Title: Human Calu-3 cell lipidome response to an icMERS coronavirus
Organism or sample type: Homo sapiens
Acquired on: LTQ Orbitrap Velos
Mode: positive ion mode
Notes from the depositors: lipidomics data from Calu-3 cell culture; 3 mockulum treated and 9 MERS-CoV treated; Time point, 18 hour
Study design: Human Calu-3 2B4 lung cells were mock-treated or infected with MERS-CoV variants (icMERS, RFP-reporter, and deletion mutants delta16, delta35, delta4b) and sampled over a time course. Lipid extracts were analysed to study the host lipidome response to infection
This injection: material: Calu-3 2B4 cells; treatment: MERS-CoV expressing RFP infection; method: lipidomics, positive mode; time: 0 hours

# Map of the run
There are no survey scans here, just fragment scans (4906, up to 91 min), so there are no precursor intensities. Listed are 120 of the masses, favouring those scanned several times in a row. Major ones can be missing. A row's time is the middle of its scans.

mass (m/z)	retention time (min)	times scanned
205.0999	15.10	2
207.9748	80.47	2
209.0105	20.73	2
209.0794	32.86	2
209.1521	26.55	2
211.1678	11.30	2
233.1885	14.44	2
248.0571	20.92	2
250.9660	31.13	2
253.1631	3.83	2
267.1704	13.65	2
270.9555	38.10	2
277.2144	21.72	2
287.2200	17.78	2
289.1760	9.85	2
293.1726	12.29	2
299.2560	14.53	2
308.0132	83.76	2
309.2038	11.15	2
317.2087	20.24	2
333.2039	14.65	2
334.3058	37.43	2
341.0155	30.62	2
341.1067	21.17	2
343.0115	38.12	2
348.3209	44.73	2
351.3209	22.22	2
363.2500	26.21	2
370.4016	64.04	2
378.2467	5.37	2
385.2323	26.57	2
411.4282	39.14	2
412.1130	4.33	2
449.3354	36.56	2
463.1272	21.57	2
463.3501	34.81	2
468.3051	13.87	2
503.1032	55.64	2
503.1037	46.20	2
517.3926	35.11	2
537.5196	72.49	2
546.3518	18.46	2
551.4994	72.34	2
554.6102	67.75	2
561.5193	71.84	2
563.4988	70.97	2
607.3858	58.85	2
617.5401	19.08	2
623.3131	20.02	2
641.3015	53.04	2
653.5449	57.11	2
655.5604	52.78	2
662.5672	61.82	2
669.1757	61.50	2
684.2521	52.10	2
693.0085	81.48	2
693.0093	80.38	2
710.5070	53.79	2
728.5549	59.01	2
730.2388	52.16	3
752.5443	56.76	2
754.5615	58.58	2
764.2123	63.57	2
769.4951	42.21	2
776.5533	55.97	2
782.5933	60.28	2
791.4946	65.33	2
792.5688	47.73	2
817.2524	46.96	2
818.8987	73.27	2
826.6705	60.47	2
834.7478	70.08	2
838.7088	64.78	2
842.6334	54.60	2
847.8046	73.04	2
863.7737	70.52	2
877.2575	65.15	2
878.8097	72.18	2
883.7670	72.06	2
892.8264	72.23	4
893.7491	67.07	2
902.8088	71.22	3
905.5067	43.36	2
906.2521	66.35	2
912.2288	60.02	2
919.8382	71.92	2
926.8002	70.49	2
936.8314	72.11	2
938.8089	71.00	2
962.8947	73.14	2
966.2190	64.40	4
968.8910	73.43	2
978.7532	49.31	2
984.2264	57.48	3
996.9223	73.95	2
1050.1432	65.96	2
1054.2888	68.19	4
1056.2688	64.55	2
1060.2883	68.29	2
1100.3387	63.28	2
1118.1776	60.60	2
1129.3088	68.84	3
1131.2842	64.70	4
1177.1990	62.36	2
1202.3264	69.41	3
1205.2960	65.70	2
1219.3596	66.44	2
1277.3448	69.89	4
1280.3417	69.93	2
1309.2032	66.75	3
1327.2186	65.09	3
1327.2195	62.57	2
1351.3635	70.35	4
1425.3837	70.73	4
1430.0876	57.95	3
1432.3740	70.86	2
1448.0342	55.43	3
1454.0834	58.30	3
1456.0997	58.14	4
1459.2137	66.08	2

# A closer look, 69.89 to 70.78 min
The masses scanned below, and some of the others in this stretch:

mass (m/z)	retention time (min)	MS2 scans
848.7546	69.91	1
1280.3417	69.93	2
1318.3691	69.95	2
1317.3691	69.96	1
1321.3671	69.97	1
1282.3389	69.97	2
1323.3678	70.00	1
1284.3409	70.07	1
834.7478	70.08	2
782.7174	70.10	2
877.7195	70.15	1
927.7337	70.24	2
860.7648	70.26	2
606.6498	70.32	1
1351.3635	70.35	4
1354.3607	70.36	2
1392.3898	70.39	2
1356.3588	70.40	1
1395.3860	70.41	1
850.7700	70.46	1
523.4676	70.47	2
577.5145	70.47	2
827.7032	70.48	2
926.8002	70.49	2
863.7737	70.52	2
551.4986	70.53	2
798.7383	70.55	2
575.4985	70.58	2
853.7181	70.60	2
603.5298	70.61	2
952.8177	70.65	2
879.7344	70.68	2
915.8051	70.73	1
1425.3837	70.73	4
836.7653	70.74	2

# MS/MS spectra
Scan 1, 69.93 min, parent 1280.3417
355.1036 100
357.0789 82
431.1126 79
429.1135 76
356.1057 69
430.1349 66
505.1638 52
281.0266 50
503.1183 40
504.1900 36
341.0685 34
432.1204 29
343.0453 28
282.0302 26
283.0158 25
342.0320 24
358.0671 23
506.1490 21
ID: Likely siloxane background ion. A better scan would help confirm this. Estimated probability 0.93.

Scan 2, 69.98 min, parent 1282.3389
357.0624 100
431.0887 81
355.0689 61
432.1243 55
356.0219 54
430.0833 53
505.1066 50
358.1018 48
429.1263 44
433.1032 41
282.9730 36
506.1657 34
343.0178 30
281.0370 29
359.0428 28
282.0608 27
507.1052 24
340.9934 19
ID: Likely siloxane background ion. A better scan would help confirm this. Estimated probability 0.93.

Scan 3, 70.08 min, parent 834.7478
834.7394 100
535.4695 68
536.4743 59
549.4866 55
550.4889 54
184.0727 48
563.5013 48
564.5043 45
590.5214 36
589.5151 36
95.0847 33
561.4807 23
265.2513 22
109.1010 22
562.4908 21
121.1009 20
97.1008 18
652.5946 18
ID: Level 3: TG 49:2 | C52H96O6 | [M+NH4]+.
Peak assignments:
  95.0847 C7H11+
  97.1008 C7H13+
  109.1010 C8H13+
  121.1009 C9H13+
  265.2513 C18H33O+
  535.4695 C34H63O4+
  549.4866 C35H65O4+
  563.5013 C36H67O4+
  589.5151 C38H69O4+

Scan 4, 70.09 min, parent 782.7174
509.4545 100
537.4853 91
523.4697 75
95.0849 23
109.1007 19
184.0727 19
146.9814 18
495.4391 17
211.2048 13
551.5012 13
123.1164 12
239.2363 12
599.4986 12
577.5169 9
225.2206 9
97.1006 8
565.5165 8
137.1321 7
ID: [M+NH4]+ of TG 45:0, C48H92O6 (rule-based lipid annotation). Sum composition; the individual chains are not resolved.
Peak assignments:
  95.0849 C7H11+
  97.1006 C7H13+
  109.1007 C8H13+
  123.1164 C9H15+
  137.1321 C10H17+
  211.2048 C14H27O+
  225.2206 C15H29O+
  239.2363 C16H31O+
  495.4391 C31H59O4+
  509.4545 C32H61O4+
  523.4697 C33H63O4+
  537.4853 C34H65O4+
  551.5012 C35H67O4+
  565.5165 C36H69O4+

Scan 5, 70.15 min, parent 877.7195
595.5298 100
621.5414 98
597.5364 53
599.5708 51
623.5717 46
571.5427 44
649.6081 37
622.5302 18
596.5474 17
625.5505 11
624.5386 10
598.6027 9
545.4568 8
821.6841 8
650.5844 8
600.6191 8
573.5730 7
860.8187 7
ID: Ion C55H98NaO6+, likely [M+Na]+ of C55H98O6; structure open. Estimated probability 0.85. Class: Glycerolipids. A better scan would help confirm this.
Peak assignments:
  595.5298 C37H71O5+
  599.5708 C39H76NaO2+
  622.5302 C42H70O3+•
  625.5505 C40H74NaO3+

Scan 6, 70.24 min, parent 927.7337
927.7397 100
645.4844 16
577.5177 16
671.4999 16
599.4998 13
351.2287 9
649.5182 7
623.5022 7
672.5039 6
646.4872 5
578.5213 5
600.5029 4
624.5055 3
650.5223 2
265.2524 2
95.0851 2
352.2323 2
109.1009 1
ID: Best ion formula, uncertain: C59H100NaO6+.
Peak assignments:
  95.0851 C7H11+
  109.1009 C8H13+
  265.2524 C18H33O+
  351.2287 C22H32NaO2+
  577.5177 C37H69O4+
  623.5022 C41H67O4+
  649.5182 C43H69O4+
  671.4999 C43H68NaO4+
  927.7397 C59H100NaO6+ precursor

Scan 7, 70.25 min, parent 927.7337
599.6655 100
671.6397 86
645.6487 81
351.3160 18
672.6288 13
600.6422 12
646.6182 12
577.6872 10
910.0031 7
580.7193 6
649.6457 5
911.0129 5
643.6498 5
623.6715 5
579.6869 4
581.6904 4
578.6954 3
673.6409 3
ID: Ion formula C59H100NaO6+; adduct and structure open. A better scan would help confirm this.

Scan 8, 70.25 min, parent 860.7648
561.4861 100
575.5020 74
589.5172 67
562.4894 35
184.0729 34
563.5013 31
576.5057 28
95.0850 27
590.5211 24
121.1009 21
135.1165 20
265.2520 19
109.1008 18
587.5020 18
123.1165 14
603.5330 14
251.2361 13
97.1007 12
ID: Level 3: TG 51:3 | C54H98O6 | [M+NH4]+. Only the total of carbons and double bonds is known.
Peak assignments:
  95.0850 C7H11+
  97.1007 C7H13+
  109.1008 C8H13+
  121.1009 C9H13+
  123.1165 C9H15+
  135.1165 C10H15+
  251.2361 C17H31O+
  265.2520 C18H33O+
  561.4861 C36H65O4+
  563.5013 C36H67O4+
  575.5020 C37H67O4+
  587.5020 C38H67O4+
  589.5172 C38H69O4+
  603.5330 C39H71O4+

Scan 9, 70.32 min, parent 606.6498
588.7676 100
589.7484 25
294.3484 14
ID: Likely inorganic or metal-containing ion. A better scan would help confirm this. Estimated probability 0.78.

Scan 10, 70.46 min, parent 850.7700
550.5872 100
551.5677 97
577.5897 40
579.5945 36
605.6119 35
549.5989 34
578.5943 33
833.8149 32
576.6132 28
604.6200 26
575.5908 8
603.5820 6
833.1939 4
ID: Best ion formula, uncertain: C53H102NO6+. The selected precursor is its M+2 isotope peak.

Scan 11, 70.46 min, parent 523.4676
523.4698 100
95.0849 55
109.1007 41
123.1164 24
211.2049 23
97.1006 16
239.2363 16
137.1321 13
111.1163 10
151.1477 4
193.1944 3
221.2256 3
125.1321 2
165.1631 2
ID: Ion formula C33H63O4+; adduct and structure open. Estimated probability 0.96. Class: Glycerolipids.
Peak assignments:
  95.0849 C7H11+
  97.1006 C7H13+
  109.1007 C8H13+
  111.1163 C8H15+
  123.1164 C9H15+
  137.1321 C10H17+
  151.1477 C11H19+
  193.1944 C14H25+
  211.2049 C14H27O+
  221.2256 C16H29+
  239.2363 C16H31O+
  523.4698 C33H63O4+ precursor

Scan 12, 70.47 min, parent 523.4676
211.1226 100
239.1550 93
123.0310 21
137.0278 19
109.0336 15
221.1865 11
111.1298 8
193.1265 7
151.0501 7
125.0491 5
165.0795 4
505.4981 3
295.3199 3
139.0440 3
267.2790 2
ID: Ion formula C33H63O4+; adduct and structure open. A better scan would help confirm this.

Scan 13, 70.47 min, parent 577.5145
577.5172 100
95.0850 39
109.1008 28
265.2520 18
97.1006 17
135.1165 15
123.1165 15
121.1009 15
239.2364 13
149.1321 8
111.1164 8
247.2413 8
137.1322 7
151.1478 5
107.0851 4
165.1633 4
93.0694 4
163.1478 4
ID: Ion formula C37H69O4+; adduct and structure open. Estimated probability 1.00. Class: Glycerolipids.
Peak assignments:
  93.0694 C7H9+
  95.0850 C7H11+
  97.1006 C7H13+
  107.0851 C8H11+
  109.1008 C8H13+
  111.1164 C8H15+
  121.1009 C9H13+
  123.1165 C9H15+
  135.1165 C10H15+
  137.1322 C10H17+
  149.1321 C11H17+
  151.1478 C11H19+
  163.1478 C12H19+
  165.1633 C12H21+
  239.2364 C16H31O+
  247.2413 C18H31+
  265.2520 C18H33O+
  577.5172 C37H69O4+ precursor

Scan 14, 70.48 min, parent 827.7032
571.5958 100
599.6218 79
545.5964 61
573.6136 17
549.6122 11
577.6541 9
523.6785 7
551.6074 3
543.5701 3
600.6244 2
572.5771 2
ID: Ion formula C51H96NaO6+; adduct and structure open. A better scan would help confirm this.

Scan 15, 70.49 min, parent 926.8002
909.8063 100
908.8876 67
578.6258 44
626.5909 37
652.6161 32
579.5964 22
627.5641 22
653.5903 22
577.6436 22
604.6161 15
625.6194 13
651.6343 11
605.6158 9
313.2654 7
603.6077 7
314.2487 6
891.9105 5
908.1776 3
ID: Best ion formula, uncertain: C59H106NO6+. The selected precursor is its M+2 isotope peak.

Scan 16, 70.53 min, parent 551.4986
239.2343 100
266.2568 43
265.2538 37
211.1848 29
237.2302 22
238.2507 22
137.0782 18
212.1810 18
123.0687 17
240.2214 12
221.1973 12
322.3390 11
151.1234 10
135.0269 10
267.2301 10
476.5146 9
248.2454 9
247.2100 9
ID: Best ion formula, uncertain: C35H67O4+. A better scan would help confirm this.

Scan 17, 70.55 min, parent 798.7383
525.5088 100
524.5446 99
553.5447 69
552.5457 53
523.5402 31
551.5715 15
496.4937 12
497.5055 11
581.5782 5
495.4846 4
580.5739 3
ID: Best ion formula, uncertain: C49H98NO6+. The selected precursor is its M+2 isotope peak.

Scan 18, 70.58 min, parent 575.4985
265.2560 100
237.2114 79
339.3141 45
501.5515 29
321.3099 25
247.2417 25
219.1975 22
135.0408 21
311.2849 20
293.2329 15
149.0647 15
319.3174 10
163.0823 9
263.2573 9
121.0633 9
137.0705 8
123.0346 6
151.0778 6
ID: Best ion formula, uncertain: C37H67O4+. A better scan would help confirm this. Some main peaks are unassigned, so the spectrum may be mixed.

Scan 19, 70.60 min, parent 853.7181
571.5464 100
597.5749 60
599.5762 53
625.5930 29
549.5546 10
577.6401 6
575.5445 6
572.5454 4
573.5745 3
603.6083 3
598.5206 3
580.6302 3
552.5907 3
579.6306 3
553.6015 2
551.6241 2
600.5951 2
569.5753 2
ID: Ion formula C53H98NaO6+; adduct and structure open. A better scan would help confirm this.

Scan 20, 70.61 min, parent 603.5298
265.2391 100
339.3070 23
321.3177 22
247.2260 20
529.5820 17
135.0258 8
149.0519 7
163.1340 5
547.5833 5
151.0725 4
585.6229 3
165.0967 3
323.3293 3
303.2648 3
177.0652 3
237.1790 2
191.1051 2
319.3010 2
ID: Best ion formula, uncertain: C39H71O4+.

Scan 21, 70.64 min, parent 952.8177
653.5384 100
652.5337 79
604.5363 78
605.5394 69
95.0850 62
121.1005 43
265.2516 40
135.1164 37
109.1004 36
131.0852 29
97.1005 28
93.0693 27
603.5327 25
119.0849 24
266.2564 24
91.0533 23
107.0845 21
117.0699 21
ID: Ion formula C61H108NO6+; adduct and structure open. Estimated probability 0.92. Class: Glycerolipids. The selected precursor is its M+2 isotope peak.

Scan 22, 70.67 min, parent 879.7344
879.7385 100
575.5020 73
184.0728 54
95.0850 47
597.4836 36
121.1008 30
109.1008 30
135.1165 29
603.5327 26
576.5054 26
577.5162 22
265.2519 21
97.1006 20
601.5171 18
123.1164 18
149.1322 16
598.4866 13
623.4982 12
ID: Low-mass fragments fit 149.1322 C11H17+, 135.1165 C10H15+, 123.1164 C9H15+, 121.1008 C9H13+, 109.1008 C8H13+, 97.1006 C7H13+, 95.0850 C7H11+. No formula scored well. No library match. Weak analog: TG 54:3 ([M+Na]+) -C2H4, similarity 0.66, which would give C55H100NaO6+.

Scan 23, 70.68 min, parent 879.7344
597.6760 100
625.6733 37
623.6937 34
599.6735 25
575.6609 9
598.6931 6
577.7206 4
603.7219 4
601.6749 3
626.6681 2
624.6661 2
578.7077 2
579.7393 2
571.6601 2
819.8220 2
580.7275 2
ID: Ion formula C55H100NaO6+; adduct and structure open. A better scan would help confirm this.

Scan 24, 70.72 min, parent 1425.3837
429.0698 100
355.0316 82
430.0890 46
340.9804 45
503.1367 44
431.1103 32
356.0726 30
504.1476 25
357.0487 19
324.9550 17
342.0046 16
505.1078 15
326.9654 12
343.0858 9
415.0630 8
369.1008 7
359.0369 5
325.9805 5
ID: Likely siloxane background ion. A better scan would help confirm this. Estimated probability 0.93.

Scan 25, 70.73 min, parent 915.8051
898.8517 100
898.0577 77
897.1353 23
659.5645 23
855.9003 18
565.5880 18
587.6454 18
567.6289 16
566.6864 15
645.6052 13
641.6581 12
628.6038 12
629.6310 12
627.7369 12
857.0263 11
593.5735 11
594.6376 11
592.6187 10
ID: Best ion formula, uncertain: C57H107N2O6+. This ion alone may not settle the call.

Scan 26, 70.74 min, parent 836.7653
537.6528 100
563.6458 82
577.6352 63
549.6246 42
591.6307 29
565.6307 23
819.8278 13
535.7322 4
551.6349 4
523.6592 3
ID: Ion formula C52H102NO6+; adduct and structure open. A better scan would help confirm this.

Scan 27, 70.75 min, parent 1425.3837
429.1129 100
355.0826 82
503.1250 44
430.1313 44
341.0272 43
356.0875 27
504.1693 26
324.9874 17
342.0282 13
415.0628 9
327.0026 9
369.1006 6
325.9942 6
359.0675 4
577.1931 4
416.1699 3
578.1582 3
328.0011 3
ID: Likely siloxane background ion. A better scan would help confirm this. Estimated probability 0.93.

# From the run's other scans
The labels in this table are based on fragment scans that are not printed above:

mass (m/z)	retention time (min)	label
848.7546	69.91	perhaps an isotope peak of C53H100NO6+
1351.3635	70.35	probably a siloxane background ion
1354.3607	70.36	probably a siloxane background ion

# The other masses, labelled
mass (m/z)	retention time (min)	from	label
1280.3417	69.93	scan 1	probably a siloxane background ion
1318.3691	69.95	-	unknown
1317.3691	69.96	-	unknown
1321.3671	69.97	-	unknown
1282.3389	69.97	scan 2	probably a siloxane background ion
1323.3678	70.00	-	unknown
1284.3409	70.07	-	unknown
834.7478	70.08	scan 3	TG 49:2, C52H96O6 [M+NH4]+
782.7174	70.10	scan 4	TG 45:0, C48H92O6 [M+NH4]+
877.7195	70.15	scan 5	probably C55H98O6 [M+Na]+
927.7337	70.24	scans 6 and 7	tentatively C59H100NaO6+
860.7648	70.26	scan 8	TG 51:3, C54H98O6 [M+NH4]+
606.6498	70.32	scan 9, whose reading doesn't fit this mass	unknown
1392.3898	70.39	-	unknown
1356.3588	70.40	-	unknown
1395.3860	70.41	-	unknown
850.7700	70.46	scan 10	perhaps an isotope peak of C53H102NO6+
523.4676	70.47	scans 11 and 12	C33H63O4+
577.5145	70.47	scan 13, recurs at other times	C37H69O4+ (perhaps background, or a peak's tail)
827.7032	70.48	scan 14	probably C51H96NaO6+
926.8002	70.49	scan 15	perhaps an isotope peak of C59H106NO6+
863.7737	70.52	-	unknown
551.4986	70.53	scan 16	tentatively C35H67O4+
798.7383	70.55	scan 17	perhaps an isotope peak of C49H98NO6+
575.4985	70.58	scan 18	tentatively C37H67O4+ (the spectrum may be mixed)
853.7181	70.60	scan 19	probably C53H98NaO6+
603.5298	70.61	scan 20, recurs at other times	tentatively C39H71O4+ (perhaps background, or a peak's tail)
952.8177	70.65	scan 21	perhaps an isotope peak of C61H108NO6+
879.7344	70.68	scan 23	probably C55H100NaO6+
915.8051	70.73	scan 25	tentatively C57H107N2O6+
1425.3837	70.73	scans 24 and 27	probably a siloxane background ion
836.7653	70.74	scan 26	probably C52H102NO6+